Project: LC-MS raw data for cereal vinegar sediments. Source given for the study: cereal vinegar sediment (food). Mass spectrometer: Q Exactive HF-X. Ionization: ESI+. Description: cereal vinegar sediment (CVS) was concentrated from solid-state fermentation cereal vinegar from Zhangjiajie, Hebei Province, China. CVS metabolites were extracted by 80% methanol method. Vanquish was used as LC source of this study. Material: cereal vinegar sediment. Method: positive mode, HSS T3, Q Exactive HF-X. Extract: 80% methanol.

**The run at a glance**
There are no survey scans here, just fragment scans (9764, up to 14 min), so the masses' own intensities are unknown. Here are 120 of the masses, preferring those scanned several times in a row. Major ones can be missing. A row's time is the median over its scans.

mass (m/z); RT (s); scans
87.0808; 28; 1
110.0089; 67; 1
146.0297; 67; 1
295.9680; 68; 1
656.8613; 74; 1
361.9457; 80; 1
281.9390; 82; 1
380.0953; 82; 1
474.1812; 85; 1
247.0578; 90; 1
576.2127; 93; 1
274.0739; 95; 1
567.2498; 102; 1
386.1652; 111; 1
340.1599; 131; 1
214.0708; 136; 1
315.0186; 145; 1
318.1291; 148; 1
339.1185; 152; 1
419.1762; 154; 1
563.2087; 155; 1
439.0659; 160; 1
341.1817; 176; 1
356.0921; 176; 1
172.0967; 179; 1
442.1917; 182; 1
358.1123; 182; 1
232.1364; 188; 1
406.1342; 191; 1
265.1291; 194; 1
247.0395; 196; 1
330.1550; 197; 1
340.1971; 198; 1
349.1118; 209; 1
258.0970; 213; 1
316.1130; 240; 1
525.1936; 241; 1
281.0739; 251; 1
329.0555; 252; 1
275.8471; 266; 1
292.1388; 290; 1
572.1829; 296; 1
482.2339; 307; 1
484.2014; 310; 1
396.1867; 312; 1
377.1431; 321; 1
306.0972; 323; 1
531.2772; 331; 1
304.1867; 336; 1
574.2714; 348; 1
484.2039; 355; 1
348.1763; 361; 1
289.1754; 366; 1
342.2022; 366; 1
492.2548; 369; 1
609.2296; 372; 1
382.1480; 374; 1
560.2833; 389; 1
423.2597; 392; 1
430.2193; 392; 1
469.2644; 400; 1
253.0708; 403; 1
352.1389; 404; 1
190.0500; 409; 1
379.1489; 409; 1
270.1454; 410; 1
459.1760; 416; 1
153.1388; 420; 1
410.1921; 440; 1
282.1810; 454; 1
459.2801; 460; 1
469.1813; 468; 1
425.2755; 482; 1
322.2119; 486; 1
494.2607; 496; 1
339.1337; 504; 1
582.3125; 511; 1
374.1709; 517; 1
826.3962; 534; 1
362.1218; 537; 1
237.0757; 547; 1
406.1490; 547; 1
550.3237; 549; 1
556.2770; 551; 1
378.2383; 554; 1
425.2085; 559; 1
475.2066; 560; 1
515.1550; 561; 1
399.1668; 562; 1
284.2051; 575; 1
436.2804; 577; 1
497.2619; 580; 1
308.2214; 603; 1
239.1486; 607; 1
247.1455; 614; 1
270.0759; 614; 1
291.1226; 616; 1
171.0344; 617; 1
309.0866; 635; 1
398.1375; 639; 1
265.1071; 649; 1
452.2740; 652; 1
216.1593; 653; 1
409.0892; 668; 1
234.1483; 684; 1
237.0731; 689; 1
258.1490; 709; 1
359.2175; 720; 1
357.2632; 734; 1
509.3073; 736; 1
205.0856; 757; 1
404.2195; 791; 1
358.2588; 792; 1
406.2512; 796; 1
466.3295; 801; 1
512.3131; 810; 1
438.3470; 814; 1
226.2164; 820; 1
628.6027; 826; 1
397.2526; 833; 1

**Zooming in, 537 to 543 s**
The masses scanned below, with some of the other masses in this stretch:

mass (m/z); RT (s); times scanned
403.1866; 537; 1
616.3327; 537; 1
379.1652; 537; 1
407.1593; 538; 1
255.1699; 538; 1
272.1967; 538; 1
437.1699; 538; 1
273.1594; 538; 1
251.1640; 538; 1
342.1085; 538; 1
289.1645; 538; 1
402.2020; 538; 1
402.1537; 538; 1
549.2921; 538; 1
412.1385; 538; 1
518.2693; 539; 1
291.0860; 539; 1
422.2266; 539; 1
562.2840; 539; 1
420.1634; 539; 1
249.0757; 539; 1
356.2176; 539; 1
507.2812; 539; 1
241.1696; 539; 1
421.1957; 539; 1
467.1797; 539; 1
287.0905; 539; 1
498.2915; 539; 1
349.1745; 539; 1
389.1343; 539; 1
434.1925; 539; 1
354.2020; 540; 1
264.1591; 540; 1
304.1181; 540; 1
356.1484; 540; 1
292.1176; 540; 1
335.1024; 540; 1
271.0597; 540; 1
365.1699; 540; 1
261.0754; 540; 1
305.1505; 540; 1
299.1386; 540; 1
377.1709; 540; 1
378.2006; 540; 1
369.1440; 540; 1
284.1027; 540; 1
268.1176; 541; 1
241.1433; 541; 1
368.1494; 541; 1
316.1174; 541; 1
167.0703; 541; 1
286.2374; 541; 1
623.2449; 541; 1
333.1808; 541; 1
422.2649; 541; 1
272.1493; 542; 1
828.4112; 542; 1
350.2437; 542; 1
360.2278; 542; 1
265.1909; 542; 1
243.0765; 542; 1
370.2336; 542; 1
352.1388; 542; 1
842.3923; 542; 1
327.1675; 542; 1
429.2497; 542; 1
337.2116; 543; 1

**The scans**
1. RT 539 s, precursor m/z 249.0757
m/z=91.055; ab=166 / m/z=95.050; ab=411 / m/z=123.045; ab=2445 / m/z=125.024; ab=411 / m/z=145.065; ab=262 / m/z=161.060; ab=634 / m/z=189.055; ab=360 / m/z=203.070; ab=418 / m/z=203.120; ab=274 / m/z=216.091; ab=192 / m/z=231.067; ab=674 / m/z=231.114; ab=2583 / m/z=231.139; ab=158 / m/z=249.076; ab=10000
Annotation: Composition C13H13O5+; not identified further.
Possible structures for C13H12O5 [M+H]+ (probability):
8% xanthocerin, CC1=CC(=O)OC2Cc3c(O)cc(O)cc3OC12
3% Cc1cc2c(c(=O)o1)C1(C)C=CC(=O)C1C(O)O2
89% something else
Peak formulas, by exact mass:
249.076 = precursor
231.067 = C13H11O4+ (H2O lost)
189.055 = C11H9O3+ (C2H4O2 lost)
161.060 = C10H9O2+ (C3H4O3 lost)
145.065 = C10H9O+ (C3H4O4 lost)
125.024 = C6H5O3+ (C7H8O2 lost)
123.045 = C7H7O2+ (C6H6O3 lost)
95.050 = C6H7O+ (C7H6O4 lost)
91.055 = C7H7+ (C6H6O5 lost)

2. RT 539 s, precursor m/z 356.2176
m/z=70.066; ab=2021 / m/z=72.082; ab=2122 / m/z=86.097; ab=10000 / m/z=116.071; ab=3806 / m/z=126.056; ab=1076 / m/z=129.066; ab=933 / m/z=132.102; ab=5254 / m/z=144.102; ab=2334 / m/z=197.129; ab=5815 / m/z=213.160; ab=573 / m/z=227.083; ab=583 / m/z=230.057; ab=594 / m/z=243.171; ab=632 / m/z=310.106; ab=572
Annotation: Composition C17H30N3O5+; not identified further.
Peak formulas, by exact mass:
243.171 = C12H23N2O3+ (C5H7NO2 lost)
213.160 = C11H21N2O2+ (C6H9NO3 lost)
197.129 = C10H17N2O2+ (C7H13NO3 lost)
144.102 = C7H14NO2+
132.102 = C6H14NO2+
129.066 = C5H9N2O2+
126.056 = C6H8NO2+
116.071 = C5H10NO2+
86.097 = C5H12N+
72.082 = C4H10N+
70.066 = C4H8N+

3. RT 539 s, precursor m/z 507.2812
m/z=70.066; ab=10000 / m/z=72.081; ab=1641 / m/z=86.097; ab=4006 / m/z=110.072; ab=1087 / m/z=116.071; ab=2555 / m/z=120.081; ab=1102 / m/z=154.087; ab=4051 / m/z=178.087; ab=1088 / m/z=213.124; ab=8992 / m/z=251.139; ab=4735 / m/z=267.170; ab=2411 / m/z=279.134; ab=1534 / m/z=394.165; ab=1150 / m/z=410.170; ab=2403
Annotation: Ion C25H39N4O7+, likely [M+H]+ of C25H38N4O7; structure open.
Peak formulas, by exact mass:
279.134 = C14H19N2O4+
251.139 = C13H19N2O3+
213.124 = C10H17N2O3+
178.087 = C10H12NO2+
154.087 = C8H12NO2+
120.081 = C8H10N+
116.071 = C5H10NO2+
110.072 = C5H8N3+
86.097 = C5H12N+
72.081 = C4H10N+
70.066 = C4H8N+

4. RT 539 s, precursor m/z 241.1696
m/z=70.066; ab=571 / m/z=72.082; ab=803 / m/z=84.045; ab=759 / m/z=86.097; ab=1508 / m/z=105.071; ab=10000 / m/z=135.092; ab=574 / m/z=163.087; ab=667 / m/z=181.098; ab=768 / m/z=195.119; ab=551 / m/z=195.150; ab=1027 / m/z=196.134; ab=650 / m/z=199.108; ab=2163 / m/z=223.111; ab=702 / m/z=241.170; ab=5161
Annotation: Formula candidates: C16H21N2+, score 0.37. Low-mass fragments fit 135.092 C8H11N2+, 105.071 C8H9+, 86.097 C5H12N+, 70.066 C4H8N+.

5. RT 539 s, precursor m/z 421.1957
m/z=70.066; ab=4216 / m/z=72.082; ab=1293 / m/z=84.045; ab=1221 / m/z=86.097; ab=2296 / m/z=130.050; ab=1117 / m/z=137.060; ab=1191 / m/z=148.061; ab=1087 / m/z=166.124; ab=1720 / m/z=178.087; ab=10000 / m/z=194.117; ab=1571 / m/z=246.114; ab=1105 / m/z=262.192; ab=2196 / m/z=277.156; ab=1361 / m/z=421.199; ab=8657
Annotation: Low-mass fragments fit 166.124 C10H16NO+, 148.061 C5H10NO4+, 137.060 C8H9O2+, 130.050 C5H8NO3+, 86.097 C5H12N+, 84.045 C4H6NO+, 72.082 C4H10N+, 70.066 C4H8N+.

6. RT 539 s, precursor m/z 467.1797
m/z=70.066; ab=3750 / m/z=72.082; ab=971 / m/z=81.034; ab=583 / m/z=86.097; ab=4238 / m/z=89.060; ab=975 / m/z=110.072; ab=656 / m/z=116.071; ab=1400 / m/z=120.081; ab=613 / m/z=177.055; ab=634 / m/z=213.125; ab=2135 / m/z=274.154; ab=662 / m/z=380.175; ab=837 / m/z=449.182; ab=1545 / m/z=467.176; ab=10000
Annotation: Low-mass fragments fit 120.081 C8H10N+, 116.071 C5H10NO2+, 110.072 C5H8N3+, 89.060 C4H9O2+, 86.097 C5H12N+, 81.034 C5H5O+, 72.082 C4H10N+, 70.066 C4H8N+.

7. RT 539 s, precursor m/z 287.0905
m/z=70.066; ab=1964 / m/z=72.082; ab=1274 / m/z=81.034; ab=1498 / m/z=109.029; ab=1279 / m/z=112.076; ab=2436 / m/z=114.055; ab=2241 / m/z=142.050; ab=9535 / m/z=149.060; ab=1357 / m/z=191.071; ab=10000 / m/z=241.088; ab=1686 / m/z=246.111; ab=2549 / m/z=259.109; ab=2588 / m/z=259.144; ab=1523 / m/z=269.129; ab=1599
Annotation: Formula candidates: C11H16ClN4O3+, score 0.25. Low-mass fragments fit 142.050 C6H8NO3+, 114.055 C5H8NO2+, 112.076 C6H10NO+, 109.029 C6H5O2+, 81.034 C5H5O+, 72.082 C4H10N+, 70.066 C4H8N+.

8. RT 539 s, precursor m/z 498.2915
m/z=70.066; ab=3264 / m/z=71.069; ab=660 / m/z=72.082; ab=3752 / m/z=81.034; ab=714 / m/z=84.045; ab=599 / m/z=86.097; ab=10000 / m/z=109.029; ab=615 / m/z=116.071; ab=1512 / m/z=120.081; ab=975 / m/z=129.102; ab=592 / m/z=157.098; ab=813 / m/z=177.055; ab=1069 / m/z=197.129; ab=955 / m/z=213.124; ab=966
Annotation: Composition C23H40N5O7+; not identified further. This ion alone may not settle the call.
Peak formulas, by exact mass:
213.124 = C10H17N2O3+
197.129 = C10H17N2O2+
177.055 = C10H9O3+
157.098 = C7H13N2O2+
129.102 = C6H13N2O+
120.081 = C8H10N+
116.071 = C5H10NO2+
109.029 = C6H5O2+
86.097 = C5H12N+
84.045 = C4H6NO+
81.034 = C5H5O+
72.082 = C4H10N+
70.066 = C4H8N+

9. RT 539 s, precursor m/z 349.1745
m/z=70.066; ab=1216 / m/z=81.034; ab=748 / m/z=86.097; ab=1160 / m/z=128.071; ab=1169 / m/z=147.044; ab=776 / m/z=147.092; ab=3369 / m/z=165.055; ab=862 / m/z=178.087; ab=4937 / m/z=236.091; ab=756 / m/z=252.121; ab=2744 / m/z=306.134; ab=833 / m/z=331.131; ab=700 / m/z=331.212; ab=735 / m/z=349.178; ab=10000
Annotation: Low-mass fragments fit 147.092 C9H11N2+, 128.071 C6H10NO2+, 86.097 C5H12N+, 81.034 C5H5O+, 70.066 C4H8N+.

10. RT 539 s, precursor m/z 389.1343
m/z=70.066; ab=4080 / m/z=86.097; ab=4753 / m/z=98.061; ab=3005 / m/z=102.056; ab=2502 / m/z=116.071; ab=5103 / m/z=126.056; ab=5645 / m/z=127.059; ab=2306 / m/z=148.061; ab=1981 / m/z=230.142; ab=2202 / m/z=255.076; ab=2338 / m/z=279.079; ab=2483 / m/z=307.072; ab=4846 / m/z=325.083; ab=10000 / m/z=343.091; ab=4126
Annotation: Low-mass fragments fit 126.056 C6H8NO2+, 116.071 C5H10NO2+, 102.056 C4H8NO2+, 98.061 C5H8NO+, 86.097 C5H12N+, 70.066 C4H8N+.

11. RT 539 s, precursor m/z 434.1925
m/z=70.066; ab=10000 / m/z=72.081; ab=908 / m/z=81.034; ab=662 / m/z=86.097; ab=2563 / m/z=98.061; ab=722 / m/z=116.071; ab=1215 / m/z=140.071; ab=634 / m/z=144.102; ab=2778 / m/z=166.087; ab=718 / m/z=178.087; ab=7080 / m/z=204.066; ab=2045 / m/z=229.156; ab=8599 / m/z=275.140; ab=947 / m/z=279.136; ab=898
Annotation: Best ion formula, uncertain: C21H28N3O7+. This ion alone may not settle the call.
Peak formulas, by exact mass:
279.136 = C14H19N2O4+ (C7H9NO3 lost)
275.140 = C15H19N2O3+ (C6H9NO4 lost)
229.156 = C11H21N2O3+
204.066 = C11H10NO3+
178.087 = C10H12NO2+
166.087 = C9H12NO2+
144.102 = C7H14NO2+
140.071 = C7H10NO2+
116.071 = C5H10NO2+
98.061 = C5H8NO+
86.097 = C5H12N+
81.034 = C5H5O+
72.081 = C4H10N+
70.066 = C4H8N+

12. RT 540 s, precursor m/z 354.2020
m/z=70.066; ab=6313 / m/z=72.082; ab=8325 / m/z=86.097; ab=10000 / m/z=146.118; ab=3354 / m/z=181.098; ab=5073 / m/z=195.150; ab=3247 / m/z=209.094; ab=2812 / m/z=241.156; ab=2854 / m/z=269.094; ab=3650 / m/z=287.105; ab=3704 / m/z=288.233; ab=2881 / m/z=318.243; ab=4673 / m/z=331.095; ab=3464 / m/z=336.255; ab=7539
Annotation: Best ion formula, uncertain: C17H28N3O5+.
Peak formulas, by exact mass:
241.156 = C12H21N2O3+ (C5H7NO2 lost)
209.094 = C10H13N2O3+ (C7H15NO2 lost)
195.150 = C11H19N2O+ (C6H9NO4 lost)
181.098 = C9H13N2O2+ (C8H15NO3 lost)
146.118 = C7H16NO2+
86.097 = C5H12N+
72.082 = C4H10N+
70.066 = C4H8N+

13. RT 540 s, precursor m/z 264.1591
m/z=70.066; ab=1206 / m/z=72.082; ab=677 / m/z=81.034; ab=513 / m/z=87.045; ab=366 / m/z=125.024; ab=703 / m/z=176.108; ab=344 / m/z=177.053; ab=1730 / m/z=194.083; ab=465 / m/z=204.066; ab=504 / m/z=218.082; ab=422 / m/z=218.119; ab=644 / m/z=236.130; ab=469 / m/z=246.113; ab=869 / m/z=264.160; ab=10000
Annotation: Ion C15H22NO3+, likely [M+H]+ of C15H21NO3; structure open.
Peak formulas, by exact mass:
264.160 = precursor
236.130 = C13H18NO3+ (C2H4 lost)
218.119 = C13H16NO2+ (C2H6O lost)
194.083 = C10H12NO3+ (C5H10 lost)
176.108 = C11H14NO+ (C4H8O2 lost)
125.024 = C6H5O3+ (C9H17N lost)
87.045 = C4H7O2+ (C11H15NO lost)
81.034 = C5H5O+ (C10H17NO2 lost)
72.082 = C4H10N+ (C11H12O3 lost)
70.066 = C4H8N+ (C11H14O3 lost)

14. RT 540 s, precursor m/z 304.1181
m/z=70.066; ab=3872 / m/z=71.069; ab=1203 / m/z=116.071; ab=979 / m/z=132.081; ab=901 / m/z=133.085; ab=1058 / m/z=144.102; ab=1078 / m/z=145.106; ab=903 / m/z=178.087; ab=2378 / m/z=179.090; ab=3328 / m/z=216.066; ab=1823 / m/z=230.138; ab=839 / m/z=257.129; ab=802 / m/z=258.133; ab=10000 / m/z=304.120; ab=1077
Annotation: Low-mass fragments fit 144.102 C7H14NO2+, 132.081 C9H10N+, 116.071 C5H10NO2+, 70.066 C4H8N+.

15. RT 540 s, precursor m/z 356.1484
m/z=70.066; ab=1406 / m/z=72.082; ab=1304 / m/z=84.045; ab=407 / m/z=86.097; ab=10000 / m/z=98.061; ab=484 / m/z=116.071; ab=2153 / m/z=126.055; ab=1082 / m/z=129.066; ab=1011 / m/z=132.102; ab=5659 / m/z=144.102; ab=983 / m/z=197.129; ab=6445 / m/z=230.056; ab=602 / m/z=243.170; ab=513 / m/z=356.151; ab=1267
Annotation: Formula candidates: C12H26N3O7S+, score 0.50. Low-mass fragments fit 144.102 C7H14NO2+, 132.102 C6H14NO2+, 129.066 C5H9N2O2+, 126.055 C6H8NO2+, 116.071 C5H10NO2+, 86.097 C5H12N+, 72.082 C4H10N+, 70.066 C4H8N+.

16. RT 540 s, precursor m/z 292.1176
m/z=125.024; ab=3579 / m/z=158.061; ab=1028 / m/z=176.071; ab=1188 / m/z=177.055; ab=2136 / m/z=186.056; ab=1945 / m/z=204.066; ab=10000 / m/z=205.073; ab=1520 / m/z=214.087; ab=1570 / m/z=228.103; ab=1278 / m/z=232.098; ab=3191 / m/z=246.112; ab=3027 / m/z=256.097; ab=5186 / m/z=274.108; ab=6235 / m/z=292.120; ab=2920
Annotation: Composition C15H18NO5+; not identified further.
Peak formulas, by exact mass:
292.120 = precursor
274.108 = C15H16NO4+ (H2O lost)
256.097 = C15H14NO3+ (2 H2O lost)
232.098 = C13H14NO3+ (C2H4O2 lost)
228.103 = C14H14NO2+ (CH2O2 + H2O lost)
214.087 = C13H12NO2+ (C2H6O3 lost)
204.066 = C11H10NO3+ (C4H8O2 lost)
186.056 = C11H8NO2+ (C4H10O3 lost)
177.055 = C10H9O3+ (C5H9NO2 lost)
176.071 = C10H10NO2+ (C5H8O3 lost)
158.061 = C10H8NO+ (C5H10O4 lost)
125.024 = C6H5O3+ (C9H13NO2 lost)

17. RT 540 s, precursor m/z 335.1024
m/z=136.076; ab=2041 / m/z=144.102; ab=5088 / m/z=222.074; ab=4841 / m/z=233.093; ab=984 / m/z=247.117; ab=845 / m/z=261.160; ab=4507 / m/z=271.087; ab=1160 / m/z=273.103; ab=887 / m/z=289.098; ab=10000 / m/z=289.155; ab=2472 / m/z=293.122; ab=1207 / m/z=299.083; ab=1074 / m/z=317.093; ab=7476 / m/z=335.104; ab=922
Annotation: Best ion formula, uncertain: C19H15N2O4+. A better scan would help confirm this.

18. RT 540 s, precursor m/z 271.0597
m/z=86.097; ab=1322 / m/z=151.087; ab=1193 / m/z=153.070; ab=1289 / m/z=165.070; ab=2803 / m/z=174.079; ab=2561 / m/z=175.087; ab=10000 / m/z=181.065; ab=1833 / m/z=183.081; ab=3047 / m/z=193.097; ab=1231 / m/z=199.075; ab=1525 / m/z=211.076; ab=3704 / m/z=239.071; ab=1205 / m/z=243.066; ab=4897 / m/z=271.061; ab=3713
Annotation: Neutral losses: CO to 243.066. Low-mass fragments fit 151.087 C8H11N2O+, 86.097 C5H12N+.

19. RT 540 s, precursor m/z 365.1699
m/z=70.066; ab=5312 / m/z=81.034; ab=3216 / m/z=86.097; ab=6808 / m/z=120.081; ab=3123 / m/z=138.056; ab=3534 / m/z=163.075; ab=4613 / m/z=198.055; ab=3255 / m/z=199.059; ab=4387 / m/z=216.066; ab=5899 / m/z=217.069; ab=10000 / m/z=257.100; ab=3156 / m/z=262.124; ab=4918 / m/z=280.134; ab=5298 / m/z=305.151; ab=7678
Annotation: Best ion formula, uncertain: C18H25N2O6+.
Peak formulas, by exact mass:
305.151 = C16H21N2O4+ (C2H4O2 lost)
216.066 = C12H10NO3+ (C6H15NO3 lost)
198.055 = C12H8NO2+
163.075 = C10H11O2+
138.056 = C7H8NO2+
120.081 = C8H10N+
86.097 = C5H12N+
81.034 = C5H5O+
70.066 = C4H8N+

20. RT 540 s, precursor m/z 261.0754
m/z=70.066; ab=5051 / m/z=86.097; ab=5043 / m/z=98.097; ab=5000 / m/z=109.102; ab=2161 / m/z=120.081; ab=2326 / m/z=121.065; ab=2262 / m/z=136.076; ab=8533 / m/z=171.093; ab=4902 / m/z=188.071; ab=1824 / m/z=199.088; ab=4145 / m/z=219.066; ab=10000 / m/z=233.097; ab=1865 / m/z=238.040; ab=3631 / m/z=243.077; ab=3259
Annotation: Neutral losses: C2H2O to 219.066. Low-mass fragments fit 121.065 C8H9O+, 109.102 C8H13+, 98.097 C6H12N+, 86.097 C5H12N+, 70.066 C4H8N+.

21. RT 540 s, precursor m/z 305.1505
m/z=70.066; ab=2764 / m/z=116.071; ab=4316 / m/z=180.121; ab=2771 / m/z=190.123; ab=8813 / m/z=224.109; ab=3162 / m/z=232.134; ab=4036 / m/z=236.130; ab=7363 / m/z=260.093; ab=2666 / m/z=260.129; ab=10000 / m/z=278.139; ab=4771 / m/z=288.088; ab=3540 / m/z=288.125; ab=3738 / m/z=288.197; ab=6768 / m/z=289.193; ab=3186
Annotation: Best ion formula, uncertain: C16H21N2O4+. This ion alone may not settle the call.
Peak formulas, by exact mass:
288.125 = C16H18NO4+ (NH3 lost)
260.129 = C15H18NO3+ (CH3NO lost)
260.093 = C14H14NO4+ (C2H7N lost)
236.130 = C13H18NO3+ (C3H3NO lost)
232.134 = C14H18NO2+ (C2H3NO2 lost)
224.109 = C15H14NO+
190.123 = C12H16NO+ (C4H5NO3 lost)
116.071 = C5H10NO2+ (C11H11NO2 lost)
70.066 = C4H8N+

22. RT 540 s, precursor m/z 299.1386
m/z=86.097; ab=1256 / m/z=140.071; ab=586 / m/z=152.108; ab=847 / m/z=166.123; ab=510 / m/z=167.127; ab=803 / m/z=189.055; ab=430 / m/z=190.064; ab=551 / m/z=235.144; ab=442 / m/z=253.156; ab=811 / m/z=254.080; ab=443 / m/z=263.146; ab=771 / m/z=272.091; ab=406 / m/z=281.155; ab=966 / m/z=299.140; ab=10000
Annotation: Best ion formula, uncertain: C17H19N2O3+. This ion alone may not settle the call.

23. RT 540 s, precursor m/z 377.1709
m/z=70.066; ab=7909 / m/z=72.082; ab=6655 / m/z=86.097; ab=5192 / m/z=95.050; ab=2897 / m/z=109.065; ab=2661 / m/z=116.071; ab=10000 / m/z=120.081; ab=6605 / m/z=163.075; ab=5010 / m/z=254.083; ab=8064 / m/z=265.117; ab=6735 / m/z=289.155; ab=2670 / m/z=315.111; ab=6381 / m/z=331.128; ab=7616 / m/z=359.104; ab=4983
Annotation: Ion C19H25N2O6+, likely [M+H]+ of C19H24N2O6; structure open. Likely class: Carboxylic acids and derivatives.
Peak formulas, by exact mass:
315.111 = C17H17NO5+•
289.155 = C16H21N2O3+ (C3H4O3 lost)
163.075 = C10H11O2+
120.081 = C8H10N+
116.071 = C5H10NO2+
109.065 = C7H9O+
95.050 = C6H7O+
86.097 = C5H12N+
72.082 = C4H10N+
70.066 = C4H8N+

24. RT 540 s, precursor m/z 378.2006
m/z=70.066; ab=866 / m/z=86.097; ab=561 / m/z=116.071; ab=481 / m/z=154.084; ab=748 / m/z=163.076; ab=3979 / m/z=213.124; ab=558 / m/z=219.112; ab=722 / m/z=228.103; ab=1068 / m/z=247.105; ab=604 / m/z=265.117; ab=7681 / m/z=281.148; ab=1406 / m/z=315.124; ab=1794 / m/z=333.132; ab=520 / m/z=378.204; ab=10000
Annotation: Low-mass fragments fit 116.071 C5H10NO2+, 86.097 C5H12N+, 70.066 C4H8N+.

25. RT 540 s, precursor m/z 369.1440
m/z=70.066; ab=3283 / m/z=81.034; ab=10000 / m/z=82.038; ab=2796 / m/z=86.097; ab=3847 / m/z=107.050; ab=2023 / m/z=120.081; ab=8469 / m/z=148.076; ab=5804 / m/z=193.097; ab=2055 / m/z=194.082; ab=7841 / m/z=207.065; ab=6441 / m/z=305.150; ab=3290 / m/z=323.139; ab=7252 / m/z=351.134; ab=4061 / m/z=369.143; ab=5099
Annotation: C20H21N2O5+ fits the precursor's mass; [M+H]+ of C20H20N2O5. Structure not assigned.
Peak formulas, by exact mass:
369.143 = precursor
207.065 = C11H11O4+ (C9H10N2O lost)
194.082 = C10H12NO3+ (C10H9NO2 lost)
193.097 = C10H13N2O2+ (C10H8O3 lost)
148.076 = C9H10NO+
120.081 = C8H10N+
107.050 = C7H7O+
86.097 = C5H12N+
81.034 = C5H5O+
70.066 = C4H8N+

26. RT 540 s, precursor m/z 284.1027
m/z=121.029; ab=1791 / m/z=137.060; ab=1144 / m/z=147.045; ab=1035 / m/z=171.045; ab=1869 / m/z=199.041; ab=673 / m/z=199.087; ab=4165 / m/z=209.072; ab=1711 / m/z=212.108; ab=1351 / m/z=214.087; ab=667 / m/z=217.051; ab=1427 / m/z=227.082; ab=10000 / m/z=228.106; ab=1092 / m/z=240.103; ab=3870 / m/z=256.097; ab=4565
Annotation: Ion C15H14N3O3+, likely [M+H]+ of C15H13N3O3; structure open.
Possible structures for C15H13N3O3 [M+H]+ (probability):
20% Cn1c(=O)c2ccc(-c3ccccc3O)nc2n(C)c1=O
7% Cn1c(O)c(C=C2C=Nc3ccccc32)c(=O)n(C)c1=O
73% something else
Peak formulas, by exact mass:
227.082 = C13H11N2O2+ (C2H3NO lost)
214.087 = C13H12NO2+ (C2H2N2O lost)
212.108 = C14H14NO+ (CN2O2 lost)
209.072 = C13H9N2O+ (C2H5NO2 lost)
199.087 = C12H11N2O+ (C3H3NO2 lost)
171.045 = C11H7O2+ (C4H7N3O lost)
147.045 = C9H7O2+ (C6H7N3O lost)
137.060 = C8H9O2+ (C7H5N3O lost)
121.029 = C7H5O2+ (C8H9N3O lost)

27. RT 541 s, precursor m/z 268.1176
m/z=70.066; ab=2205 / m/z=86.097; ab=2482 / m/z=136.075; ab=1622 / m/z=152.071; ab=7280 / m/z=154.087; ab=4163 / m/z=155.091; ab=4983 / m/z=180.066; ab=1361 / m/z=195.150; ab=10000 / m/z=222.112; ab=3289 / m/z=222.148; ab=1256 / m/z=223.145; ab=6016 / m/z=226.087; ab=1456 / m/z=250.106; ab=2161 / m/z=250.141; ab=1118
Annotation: Ion C13H18NO5+, likely [M+H]+ of C13H17NO5; structure open.

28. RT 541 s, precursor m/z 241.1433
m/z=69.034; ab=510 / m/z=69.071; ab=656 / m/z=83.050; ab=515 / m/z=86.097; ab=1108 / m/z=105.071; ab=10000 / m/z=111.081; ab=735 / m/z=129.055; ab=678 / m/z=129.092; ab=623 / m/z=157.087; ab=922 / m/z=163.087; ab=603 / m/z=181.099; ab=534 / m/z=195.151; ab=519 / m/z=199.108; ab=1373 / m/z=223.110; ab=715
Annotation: Low-mass fragments fit 157.087 C8H13O3+, 129.092 C7H13O2+, 129.055 C6H9O3+, 111.081 C7H11O+, 105.071 C8H9+, 86.097 C5H12N+, 69.034 C4H5O+.

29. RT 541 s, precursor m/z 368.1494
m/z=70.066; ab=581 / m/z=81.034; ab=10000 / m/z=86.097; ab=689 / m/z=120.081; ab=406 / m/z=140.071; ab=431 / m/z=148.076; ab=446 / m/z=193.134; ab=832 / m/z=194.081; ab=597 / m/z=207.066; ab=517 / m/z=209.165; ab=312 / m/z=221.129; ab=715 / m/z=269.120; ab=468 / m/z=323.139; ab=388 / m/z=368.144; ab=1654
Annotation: Low-mass fragments fit 86.097 C5H12N+, 81.034 C5H5O+, 70.066 C4H8N+.

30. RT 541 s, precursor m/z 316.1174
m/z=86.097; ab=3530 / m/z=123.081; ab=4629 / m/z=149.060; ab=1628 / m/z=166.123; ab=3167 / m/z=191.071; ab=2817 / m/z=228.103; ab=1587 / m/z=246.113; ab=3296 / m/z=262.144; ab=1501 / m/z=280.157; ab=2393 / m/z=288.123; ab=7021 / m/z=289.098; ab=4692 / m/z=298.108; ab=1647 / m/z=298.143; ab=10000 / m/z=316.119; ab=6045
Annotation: Ion C17H18NO5+, likely [M+H]+ of C17H17NO5; structure open.

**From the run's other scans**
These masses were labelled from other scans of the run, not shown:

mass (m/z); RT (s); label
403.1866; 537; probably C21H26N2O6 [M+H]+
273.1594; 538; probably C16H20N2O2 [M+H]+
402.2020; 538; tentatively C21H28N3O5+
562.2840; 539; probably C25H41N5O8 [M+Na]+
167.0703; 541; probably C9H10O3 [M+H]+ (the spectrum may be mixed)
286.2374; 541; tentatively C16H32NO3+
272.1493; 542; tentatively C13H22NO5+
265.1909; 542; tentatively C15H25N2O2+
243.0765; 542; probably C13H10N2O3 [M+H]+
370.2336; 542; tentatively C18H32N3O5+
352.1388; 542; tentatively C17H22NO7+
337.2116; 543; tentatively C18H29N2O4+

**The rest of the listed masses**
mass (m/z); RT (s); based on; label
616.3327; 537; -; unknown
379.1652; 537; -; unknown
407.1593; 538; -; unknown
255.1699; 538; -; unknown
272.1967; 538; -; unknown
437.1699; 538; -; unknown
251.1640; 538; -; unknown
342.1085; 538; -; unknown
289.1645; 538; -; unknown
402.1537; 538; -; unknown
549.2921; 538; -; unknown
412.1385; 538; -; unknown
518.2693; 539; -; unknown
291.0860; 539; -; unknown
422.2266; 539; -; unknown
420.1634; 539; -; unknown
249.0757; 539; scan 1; C13H13O5+
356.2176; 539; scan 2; C17H30N3O5+
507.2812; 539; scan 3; probably C25H38N4O7 [M+H]+
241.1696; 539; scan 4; unknown
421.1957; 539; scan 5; unknown
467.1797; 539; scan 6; unknown
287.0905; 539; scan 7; unknown
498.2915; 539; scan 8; probably C23H40N5O7+
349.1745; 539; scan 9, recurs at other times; unknown (perhaps background, or a peak's tail)
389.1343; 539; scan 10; unknown
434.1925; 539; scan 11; tentatively C21H28N3O7+
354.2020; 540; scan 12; tentatively C17H28N3O5+
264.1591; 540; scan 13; probably C15H21NO3 [M+H]+
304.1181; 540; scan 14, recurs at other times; unknown (perhaps background, or a peak's tail)
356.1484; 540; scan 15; unknown
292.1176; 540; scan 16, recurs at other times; C15H18NO5+ (perhaps background, or a peak's tail)
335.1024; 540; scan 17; tentatively C19H15N2O4+
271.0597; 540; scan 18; unknown
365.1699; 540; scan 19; tentatively C18H25N2O6+
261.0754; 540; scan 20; unknown
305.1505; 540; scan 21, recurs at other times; tentatively C16H21N2O4+ (perhaps background, or a peak's tail)
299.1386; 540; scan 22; tentatively C17H19N2O3+
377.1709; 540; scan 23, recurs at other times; probably C19H24N2O6 [M+H]+ (perhaps background, or a peak's tail)
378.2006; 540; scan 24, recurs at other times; unknown (perhaps background, or a peak's tail)
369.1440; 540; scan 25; probably C20H20N2O5 [M+H]+
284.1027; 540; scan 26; probably C15H13N3O3 [M+H]+
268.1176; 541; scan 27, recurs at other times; probably C13H17NO5 [M+H]+ (perhaps background, or a peak's tail)
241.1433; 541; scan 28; unknown
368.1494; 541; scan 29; unknown
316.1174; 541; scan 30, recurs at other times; probably C17H17NO5 [M+H]+ (perhaps background, or a peak's tail)
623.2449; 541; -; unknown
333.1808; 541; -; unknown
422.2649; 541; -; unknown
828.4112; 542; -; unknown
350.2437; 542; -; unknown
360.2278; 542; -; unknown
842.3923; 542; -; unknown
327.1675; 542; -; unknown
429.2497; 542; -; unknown